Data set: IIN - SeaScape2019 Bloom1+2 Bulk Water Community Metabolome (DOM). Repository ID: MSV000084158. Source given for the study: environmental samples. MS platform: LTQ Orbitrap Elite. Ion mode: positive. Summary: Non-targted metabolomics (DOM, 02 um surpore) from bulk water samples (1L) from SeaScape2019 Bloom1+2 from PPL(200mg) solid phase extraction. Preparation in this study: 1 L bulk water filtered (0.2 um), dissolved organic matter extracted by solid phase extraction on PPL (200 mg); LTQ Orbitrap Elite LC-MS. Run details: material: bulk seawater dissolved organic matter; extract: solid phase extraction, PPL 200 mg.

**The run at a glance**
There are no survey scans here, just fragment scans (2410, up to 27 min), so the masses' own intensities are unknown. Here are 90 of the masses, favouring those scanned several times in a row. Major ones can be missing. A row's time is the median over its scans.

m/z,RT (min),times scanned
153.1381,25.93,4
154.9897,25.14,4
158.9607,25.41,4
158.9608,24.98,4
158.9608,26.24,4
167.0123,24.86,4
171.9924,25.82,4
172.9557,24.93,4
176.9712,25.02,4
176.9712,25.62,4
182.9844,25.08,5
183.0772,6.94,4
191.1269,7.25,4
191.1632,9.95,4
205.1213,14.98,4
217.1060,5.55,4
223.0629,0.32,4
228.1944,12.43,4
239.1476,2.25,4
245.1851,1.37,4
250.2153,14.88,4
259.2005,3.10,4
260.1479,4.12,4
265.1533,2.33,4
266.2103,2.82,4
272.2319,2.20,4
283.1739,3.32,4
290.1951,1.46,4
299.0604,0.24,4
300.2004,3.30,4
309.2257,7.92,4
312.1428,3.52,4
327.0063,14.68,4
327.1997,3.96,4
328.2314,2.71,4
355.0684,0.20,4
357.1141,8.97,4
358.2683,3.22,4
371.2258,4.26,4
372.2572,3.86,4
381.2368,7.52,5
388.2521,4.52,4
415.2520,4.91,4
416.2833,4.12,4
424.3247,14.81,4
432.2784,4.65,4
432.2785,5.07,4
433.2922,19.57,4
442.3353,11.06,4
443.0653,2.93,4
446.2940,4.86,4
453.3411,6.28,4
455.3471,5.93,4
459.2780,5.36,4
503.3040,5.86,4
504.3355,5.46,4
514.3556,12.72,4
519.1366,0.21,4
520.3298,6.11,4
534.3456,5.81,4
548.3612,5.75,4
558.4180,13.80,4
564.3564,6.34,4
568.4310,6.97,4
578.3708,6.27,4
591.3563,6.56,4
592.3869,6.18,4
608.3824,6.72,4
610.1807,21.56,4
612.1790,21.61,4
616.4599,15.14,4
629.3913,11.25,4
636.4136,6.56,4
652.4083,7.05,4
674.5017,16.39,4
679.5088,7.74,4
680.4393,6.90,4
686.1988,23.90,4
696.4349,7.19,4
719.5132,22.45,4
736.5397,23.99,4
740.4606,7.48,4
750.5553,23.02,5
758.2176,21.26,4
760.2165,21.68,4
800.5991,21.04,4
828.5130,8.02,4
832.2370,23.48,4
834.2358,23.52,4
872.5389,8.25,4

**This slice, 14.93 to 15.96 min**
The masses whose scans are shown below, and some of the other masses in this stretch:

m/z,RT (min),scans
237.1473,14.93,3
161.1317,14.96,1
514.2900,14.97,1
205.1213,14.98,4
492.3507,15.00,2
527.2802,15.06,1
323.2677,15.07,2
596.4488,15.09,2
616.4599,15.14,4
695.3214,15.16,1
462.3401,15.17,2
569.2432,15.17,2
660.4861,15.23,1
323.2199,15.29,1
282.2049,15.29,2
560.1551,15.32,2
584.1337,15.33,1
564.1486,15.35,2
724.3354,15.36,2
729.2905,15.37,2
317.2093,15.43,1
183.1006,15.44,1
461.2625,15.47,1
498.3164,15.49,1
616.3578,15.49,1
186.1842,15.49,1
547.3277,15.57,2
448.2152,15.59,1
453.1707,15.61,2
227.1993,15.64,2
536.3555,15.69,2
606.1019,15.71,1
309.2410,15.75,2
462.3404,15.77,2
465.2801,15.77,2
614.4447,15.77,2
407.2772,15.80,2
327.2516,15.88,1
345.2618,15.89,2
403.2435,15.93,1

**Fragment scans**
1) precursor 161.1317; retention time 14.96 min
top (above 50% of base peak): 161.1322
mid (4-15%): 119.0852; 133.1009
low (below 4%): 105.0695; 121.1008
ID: Composition C12H17+; not identified further.
Candidates for C12H18O [M+H-H2O]+, with the chance of each: 0.06 CC1(C)C2CC=C(C3(O)CC3)C1C2; 0.06 2-ethenyl-6-ethylidenebicyclo[2.2.2]octan-2-ol, C=CC1(O)CC2CCC1C(=CC)C2; 0.88 other
Peaks: 105.0695: C8H9+ loss of C4H8; 119.0852: C9H11+ loss of C3H6; 121.1008: C9H13+ loss of C3H4; 133.1009: C10H13+ loss of C2H4; 161.1322: C12H17+ precursor

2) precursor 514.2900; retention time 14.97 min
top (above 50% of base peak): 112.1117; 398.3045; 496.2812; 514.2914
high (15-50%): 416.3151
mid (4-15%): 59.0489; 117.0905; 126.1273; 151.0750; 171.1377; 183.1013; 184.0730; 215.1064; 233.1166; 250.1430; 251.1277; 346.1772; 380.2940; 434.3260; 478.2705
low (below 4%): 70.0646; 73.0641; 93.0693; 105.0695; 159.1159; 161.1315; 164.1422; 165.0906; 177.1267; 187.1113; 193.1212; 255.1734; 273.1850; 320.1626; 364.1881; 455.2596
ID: Mass differences fit H2O to 496.2812, 2 H2O to 478.2705, HPO3 to 434.3260, H3PO4 to 416.3151. By mass alone: 171.1377 C10H19O2+, 151.0750 C9H11O2+, 117.0905 C6H13O2+, 112.1117 C7H14N+. Tentative formulas, best first: C27H45ClNO6+, score 0.08. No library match.

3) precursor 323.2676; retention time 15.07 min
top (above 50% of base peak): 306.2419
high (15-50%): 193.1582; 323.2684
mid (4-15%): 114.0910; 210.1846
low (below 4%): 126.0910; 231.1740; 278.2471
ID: Composition C19H35N2O2+; not identified further.
Peaks: 114.0910: C6H12NO+; 193.1582: C13H21O+; 210.1846: C13H24NO+; 306.2419: C19H32NO2+ loss of NH3; 323.2684: C19H35N2O2+ precursor

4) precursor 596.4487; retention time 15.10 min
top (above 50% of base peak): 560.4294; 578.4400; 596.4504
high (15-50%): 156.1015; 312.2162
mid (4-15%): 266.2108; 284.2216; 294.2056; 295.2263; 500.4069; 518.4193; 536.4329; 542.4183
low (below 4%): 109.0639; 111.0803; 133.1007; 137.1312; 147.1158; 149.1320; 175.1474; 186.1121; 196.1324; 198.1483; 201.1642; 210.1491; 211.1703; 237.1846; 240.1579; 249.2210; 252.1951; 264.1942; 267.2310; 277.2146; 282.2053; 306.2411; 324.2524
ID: Composition C34H62NO7+; not identified further.
Peaks: 111.0803: C7H11O+; 156.1015: C8H14NO2+; 266.2108: C16H28NO2+; 284.2216: C16H30NO3+; 294.2056: C17H28NO3+; 295.2263: C18H31O3+; 312.2162: C17H30NO4+; 324.2524: C19H34NO3+; 500.4069: C32H54NO3+; 518.4193: C32H56NO4+ loss of C2H6O3; 542.4183: C34H56NO4+ loss of 3 H2O; 560.4294: C34H58NO5+ loss of 2 H2O; 578.4400: C34H60NO6+ loss of H2O; 596.4504: C34H62NO7+ precursor

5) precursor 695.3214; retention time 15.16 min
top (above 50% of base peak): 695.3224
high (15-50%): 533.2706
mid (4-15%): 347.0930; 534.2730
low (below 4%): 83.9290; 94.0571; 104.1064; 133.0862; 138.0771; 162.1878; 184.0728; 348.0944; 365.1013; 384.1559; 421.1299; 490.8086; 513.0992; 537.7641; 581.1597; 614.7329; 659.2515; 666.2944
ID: Best ion formula, uncertain: C33H52NaO14+.
Peaks: 347.0930: C12H20NaO10+; 533.2706: C27H42NaO9+; 695.3224: C33H52NaO14+ precursor

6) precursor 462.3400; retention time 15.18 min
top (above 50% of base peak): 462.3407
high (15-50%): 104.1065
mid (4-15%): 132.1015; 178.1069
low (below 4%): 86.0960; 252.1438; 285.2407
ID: Composition C24H48NO7+; not identified further.
Peaks: 104.1065: C5H14NO+; 132.1015: C6H14NO2+; 178.1069: C7H16NO4+; 462.3407: C24H48NO7+ precursor

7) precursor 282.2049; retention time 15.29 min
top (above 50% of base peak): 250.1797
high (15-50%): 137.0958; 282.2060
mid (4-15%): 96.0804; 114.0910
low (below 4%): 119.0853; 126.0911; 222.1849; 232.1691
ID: Composition C16H28NO3+; not identified further.
Peaks: 96.0804: C6H10N+; 114.0910: C6H12NO+; 137.0958: C9H13O+; 250.1797: C15H24NO2+ loss of CH4O; 282.2060: C16H28NO3+ precursor

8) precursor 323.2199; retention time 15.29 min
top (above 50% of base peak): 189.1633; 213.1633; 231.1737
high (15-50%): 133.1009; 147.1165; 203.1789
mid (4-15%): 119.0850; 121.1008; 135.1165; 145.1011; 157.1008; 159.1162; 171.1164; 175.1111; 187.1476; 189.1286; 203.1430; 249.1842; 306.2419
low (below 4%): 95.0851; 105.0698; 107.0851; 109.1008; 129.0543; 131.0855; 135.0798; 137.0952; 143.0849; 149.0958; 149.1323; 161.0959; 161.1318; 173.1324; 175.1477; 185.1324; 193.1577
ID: Composition C19H31O4+; not identified further.
Peaks: 119.0850: C9H11+; 121.1008: C9H13+; 133.1009: C10H13+; 135.1165: C10H15+; 145.1011: C11H13+; 147.1165: C11H15+; 157.1008: C12H13+; 159.1162: C12H15+; 171.1164: C13H15+; 175.1111: C12H15O+; 187.1476: C14H19+; 189.1633: C14H21+; 203.1430: C14H19O+; 203.1789: C15H23+; 213.1633: C16H21+; 231.1737: C16H23O+ loss of C3H8O3; 249.1842: C16H25O2+ loss of C3H6O2

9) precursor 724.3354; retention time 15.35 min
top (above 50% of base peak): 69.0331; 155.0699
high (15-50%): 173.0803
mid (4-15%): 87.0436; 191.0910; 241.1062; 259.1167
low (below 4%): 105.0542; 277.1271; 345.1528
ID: C32H54NO17+; most likely C32H50O17 as [M+NH4]+. No structure assigned.
Candidates for C32H50O17 [M+NH4]+, with the chance of each: 0.23 CC(O)CC(=O)OC(C)CC(=O)OC(C)CC(=O)OC(C)CC(=O)OC(C)CC(=O)OC(C)CC(=O)OC(C)CC(=O)OC(C)CC(=O)O (in silico); 0.77 other
Peaks: 69.0331: C4H5O+; 87.0436: C4H7O2+; 155.0699: C8H11O3+; 173.0803: C8H13O4+; 191.0910: C8H15O5+; 241.1062: C12H17O5+; 259.1167: C12H19O6+

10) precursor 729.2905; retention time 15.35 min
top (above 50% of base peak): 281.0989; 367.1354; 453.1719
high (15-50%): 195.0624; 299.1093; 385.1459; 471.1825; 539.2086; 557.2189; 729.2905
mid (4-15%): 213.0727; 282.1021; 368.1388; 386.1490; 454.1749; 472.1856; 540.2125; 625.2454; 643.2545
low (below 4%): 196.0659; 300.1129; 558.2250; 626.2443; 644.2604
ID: Appears at about the same time as scan 9, and together they fit one molecule, C32H50O17, as [M+NH4]+ there and [M+Na]+ here. That would make the ion C32H50NaO17+.
Candidates for C32H50O17 [M+Na]+, with the chance of each: 0.23 CC(O)CC(=O)OC(C)CC(=O)OC(C)CC(=O)OC(C)CC(=O)OC(C)CC(=O)OC(C)CC(=O)OC(C)CC(=O)OC(C)CC(=O)O (in silico); 0.77 other
Peaks: 195.0624: C8H12NaO4+; 213.0727: C8H14NaO5+; 281.0989: C12H18NaO6+; 299.1093: C12H20NaO7+; 367.1354: C16H24NaO8+; 385.1459: C16H26NaO9+; 453.1719: C20H30NaO10+; 471.1825: C20H32NaO11+; 557.2189: C24H38NaO13+; 643.2545: C28H44NaO15+ loss of C4H6O2; 729.2905: C32H50NaO17+ precursor

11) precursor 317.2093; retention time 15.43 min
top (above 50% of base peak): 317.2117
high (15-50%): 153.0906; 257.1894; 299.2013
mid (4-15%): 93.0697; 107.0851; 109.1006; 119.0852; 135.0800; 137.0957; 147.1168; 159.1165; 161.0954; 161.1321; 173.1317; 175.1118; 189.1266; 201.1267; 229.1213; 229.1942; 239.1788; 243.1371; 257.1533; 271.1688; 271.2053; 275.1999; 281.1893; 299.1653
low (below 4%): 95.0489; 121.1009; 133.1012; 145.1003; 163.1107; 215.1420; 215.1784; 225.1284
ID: Composition C20H29O3+; not identified further.
Peaks: 93.0697: C7H9+; 95.0489: C6H7O+; 107.0851: C8H11+; 109.1006: C8H13+; 119.0852: C9H11+; 121.1009: C9H13+; 133.1012: C10H13+; 135.0800: C9H11O+; 137.0957: C9H13O+; 145.1003: C11H13+; 147.1168: C11H15+; 153.0906: C9H13O2+; 159.1165: C12H15+; 161.0954: C11H13O+; 161.1321: C12H17+; 163.1107: C11H15O+; 173.1317: C13H17+; 175.1118: C12H15O+; 189.1266: C13H17O+; 201.1267: C14H17O+; 215.1420: C15H19O+; 215.1784: C16H23+; 229.1213: C15H17O2+ loss of C5H12O; 229.1942: C17H25+ loss of C3H4O3; 239.1788: C18H23+ loss of C2H6O3; 243.1371: C16H19O2+ loss of C4H10O; 257.1533: C17H21O2+ loss of C3H8O; 257.1894: C18H25O+ loss of C2H4O2; 271.1688: C18H23O2+ loss of C2H6O; 271.2053: C19H27O+ loss of CH2O2; 275.1999: C18H27O2+ loss of C2H2O; 281.1893: C20H25O+ loss of 2 H2O; 317.2117: C20H29O3+ precursor

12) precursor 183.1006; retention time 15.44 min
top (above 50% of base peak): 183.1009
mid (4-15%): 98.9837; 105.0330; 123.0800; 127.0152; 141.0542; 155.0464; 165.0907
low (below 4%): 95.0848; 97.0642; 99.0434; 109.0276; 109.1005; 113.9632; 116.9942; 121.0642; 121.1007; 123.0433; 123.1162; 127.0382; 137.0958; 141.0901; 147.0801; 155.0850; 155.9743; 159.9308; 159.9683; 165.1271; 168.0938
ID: C10H15O3+; most likely C10H14O3 as [M+H]+. No structure assigned.
Peaks: 95.0848: C7H11+ loss of C3H4O3; 97.0642: C6H9O+ loss of C4H6O2; 99.0434: C5H7O2+ loss of C5H8O; 105.0330: C7H5O+; 109.0276: C6H5O2+ loss of C4H10O; 109.1005: C8H13+ loss of C2H2O3; 121.0642: C8H9O+ loss of C2H6O2; 121.1007: C9H13+ loss of CH2O3; 123.0433: C7H7O2+ loss of C3H8O; 123.0800: C8H11O+ loss of C2H4O2; 127.0382: C6H7O3+ loss of C4H8; 137.0958: C9H13O+ loss of CH2O2; 141.0542: C7H9O3+ loss of C3H6; 141.0901: C8H13O2+ loss of C2H2O; 147.0801: C10H11O+ loss of 2 H2O; 165.0907: C10H13O2+ loss of H2O; 183.1009: C10H15O3+ precursor

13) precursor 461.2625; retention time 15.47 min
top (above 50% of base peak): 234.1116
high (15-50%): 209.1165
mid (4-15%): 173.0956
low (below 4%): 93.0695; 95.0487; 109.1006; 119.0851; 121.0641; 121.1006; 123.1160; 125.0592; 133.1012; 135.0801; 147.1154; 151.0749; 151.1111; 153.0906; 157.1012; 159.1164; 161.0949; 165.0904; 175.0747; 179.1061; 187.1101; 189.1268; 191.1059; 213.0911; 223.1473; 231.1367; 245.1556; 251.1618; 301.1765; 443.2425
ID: C25H37N2O6+; most likely C25H33NO6 as [M+NH4]+. No structure assigned.
Candidates for C25H33NO6 [M+NH4]+, with the chance of each: 0.20 CC(C)OCC(O)COc1ccc(C(C)(C)c2ccc(OCC3CNC(=O)O3)cc2)cc1 (in silico); 0.80 other
Peaks: 173.0956: C12H13O+; 209.1165: C12H17O3+; 234.1116: C13H16NO3+

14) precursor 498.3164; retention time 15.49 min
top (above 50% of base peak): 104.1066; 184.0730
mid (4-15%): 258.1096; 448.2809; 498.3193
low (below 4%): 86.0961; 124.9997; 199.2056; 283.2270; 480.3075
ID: A weak lead: LPC 15:0;O, C23H48NO8P, [M+H]+.
Peaks: 104.1066: C5H14NO+; 184.0730: C5H15NO4P+; 258.1096: C8H21NO6P+; 448.2809: C22H43NO6P+; 498.3193: C23H49NO8P+ precursor

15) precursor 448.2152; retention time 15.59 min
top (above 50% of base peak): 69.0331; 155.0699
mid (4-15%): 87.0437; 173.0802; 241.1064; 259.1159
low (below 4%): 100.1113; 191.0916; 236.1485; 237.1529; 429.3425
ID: Tentatively CC1CC(=O)OC(C)CC(=O)OC(C)CC(=O)OC(C)CC(=O)OC(C)CC(=O)O1 (C20H30O10, [M+NH4]+).
Candidates for C20H30O10 [M+NH4]+, with the chance of each: 0.50 CC1CC(=O)OC(C)CC(=O)OC(C)CC(=O)OC(C)CC(=O)OC(C)CC(=O)O1; 0.50 other
Peaks: 69.0331: C4H5O+; 87.0437: C4H7O2+; 155.0699: C8H11O3+; 173.0802: C8H13O4+; 241.1064: C12H17O5+; 259.1159: C12H19O6+

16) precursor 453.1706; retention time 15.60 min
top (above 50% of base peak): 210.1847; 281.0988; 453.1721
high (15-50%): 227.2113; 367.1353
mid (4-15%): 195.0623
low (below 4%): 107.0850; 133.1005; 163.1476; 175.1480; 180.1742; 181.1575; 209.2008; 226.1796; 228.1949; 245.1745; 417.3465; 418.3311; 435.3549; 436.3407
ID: Appears at about the same time as scan 15, and together they fit one molecule, C20H30O10, as [M+NH4]+ there and [M+Na]+ here. So this ion is probably C20H30NaO10+.
Candidates for C20H30O10 [M+Na]+, with the chance of each: 0.45 CC1CC(=O)OC(C)CC(=O)OC(C)CC(=O)OC(C)CC(=O)OC(C)CC(=O)O1; 0.06 COCOC1C=CC(=O)OC(C)CC(=O)OC(C)C(OCOC)C=CC(=O)OC1C; 0.04 CCC1OC(=O)C(CC)OC(=O)C(CC)OC(=O)C(CC)OC(=O)C(CC)OC1=O; 0.45 other
Peaks: 195.0623: C8H12NaO4+; 281.0988: C12H18NaO6+; 367.1353: C16H24NaO8+ loss of C4H6O2; 453.1721: C20H30NaO10+ precursor

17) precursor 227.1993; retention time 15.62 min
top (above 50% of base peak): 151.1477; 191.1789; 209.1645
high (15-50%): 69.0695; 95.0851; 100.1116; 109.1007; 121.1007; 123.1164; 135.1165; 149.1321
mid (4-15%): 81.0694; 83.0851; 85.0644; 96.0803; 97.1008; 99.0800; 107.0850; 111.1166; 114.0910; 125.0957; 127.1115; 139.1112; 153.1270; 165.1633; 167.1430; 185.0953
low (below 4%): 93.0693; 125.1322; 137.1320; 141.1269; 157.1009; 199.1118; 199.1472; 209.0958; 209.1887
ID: C14H27O2+; most likely C14H26O2 as [M+H]+. No structure assigned.
Peaks: 69.0695: C5H9+; 81.0694: C6H9+; 83.0851: C6H11+; 85.0644: C5H9O+; 95.0851: C7H11+; 97.1008: C7H13+; 99.0800: C6H11O+; 107.0850: C8H11+; 109.1007: C8H13+; 111.1166: C8H15+; 121.1007: C9H13+; 123.1164: C9H15+; 125.0957: C8H13O+; 127.1115: C8H15O+; 139.1112: C9H15O+ loss of C5H12O; 149.1321: C11H17+; 151.1477: C11H19+ loss of C3H8O2; 153.1270: C10H17O+ loss of C4H10O; 165.1633: C12H21+ loss of C2H6O2; 167.1430: C11H19O+ loss of C3H8O; 191.1789: C14H23+ loss of 2 H2O

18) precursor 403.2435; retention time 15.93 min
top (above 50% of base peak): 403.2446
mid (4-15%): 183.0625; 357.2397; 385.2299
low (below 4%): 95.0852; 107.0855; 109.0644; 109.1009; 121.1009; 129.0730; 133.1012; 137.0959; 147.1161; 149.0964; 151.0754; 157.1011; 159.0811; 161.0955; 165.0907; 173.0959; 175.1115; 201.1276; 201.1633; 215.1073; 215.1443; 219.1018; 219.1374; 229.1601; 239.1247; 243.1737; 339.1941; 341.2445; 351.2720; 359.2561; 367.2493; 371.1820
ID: Best ion formula, uncertain: C22H36NaO5+.
Peaks: 95.0852: C7H11+; 107.0855: C8H11+; 109.0644: C7H9O+; 109.1009: C8H13+; 121.1009: C9H13+; 133.1012: C10H13+; 137.0959: C9H13O+; 147.1161: C11H15+; 149.0964: C10H13O+; 151.0754: C9H11O2+; 157.1011: C12H13+; 161.0955: C11H13O+; 165.0907: C10H13O2+; 173.0959: C12H13O+; 175.1115: C12H15O+; 183.0625: C7H12NaO4+; 201.1276: C14H17O+; 201.1633: C15H21+; 219.1018: C13H15O3+; 219.1374: C14H19O2+; 239.1247: C11H20NaO4+; 243.1737: C17H23O+; 341.2445: C21H34NaO2+ loss of CH2O3; 357.2397: C21H34NaO3+ loss of CH2O2; 403.2446: C22H36NaO5+ precursor

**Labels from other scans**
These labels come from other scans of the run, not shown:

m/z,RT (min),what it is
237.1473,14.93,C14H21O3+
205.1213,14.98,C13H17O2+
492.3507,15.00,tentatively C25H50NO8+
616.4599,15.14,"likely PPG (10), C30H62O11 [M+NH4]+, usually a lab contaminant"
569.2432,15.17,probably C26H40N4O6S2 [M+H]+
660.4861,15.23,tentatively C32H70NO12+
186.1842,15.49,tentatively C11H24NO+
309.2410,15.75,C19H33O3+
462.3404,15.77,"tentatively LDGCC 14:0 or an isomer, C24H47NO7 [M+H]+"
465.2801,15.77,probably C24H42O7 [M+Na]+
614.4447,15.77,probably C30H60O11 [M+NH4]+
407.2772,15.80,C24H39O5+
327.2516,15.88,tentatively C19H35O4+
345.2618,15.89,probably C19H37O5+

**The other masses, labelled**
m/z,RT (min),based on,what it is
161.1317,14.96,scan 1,C12H17+
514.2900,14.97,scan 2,not assigned
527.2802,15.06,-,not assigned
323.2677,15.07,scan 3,C19H35N2O2+
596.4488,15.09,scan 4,C34H62NO7+
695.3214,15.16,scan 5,tentatively C33H52NaO14+
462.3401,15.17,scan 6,C24H48NO7+
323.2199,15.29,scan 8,C19H31O4+
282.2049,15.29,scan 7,C16H28NO3+
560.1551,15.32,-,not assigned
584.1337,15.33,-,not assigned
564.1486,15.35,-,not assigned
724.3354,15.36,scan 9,probably C32H50O17 [M+NH4]+
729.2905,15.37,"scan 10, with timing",probably [M+Na]+ of the molecule that gives 724.3354 (C32H50O17)
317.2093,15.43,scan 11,C20H29O3+
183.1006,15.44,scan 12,probably C10H14O3 [M+H]+
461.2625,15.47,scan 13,probably C25H33NO6 [M+NH4]+
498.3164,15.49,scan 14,"tentatively LPC 15:0;O, C23H48NO8P [M+H]+"
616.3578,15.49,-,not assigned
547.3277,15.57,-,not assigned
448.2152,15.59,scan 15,"tentatively CC1CC(=O)OC(C)CC(=O)OC(C)CC(=O)OC(C)CC(=O)OC(C)CC(=O)O1, C20H30O10 [M+NH4]+, usually a lab contaminant"
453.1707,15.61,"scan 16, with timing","probably [M+Na]+ of the molecule that gives 448.2152 (C20H30O10), usually a lab contaminant"
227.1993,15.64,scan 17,probably C14H26O2 [M+H]+
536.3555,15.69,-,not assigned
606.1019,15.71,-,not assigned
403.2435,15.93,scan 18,tentatively C22H36NaO5+

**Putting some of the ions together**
- At 15.36 min, 2 masses probably come from one molecule, C32H50O17: 724.3354 [M+NH4]+ and 729.2905 [M+Na]+.
- At 15.59 min, 2 masses probably come from one molecule, tentatively CC1CC(=O)OC(C)CC(=O)OC(C)CC(=O)OC(C)CC(=O)OC(C)CC(=O)O1 (C20H30O10), usually a lab contaminant: 448.2152 [M+NH4]+ and 453.1707 [M+Na]+.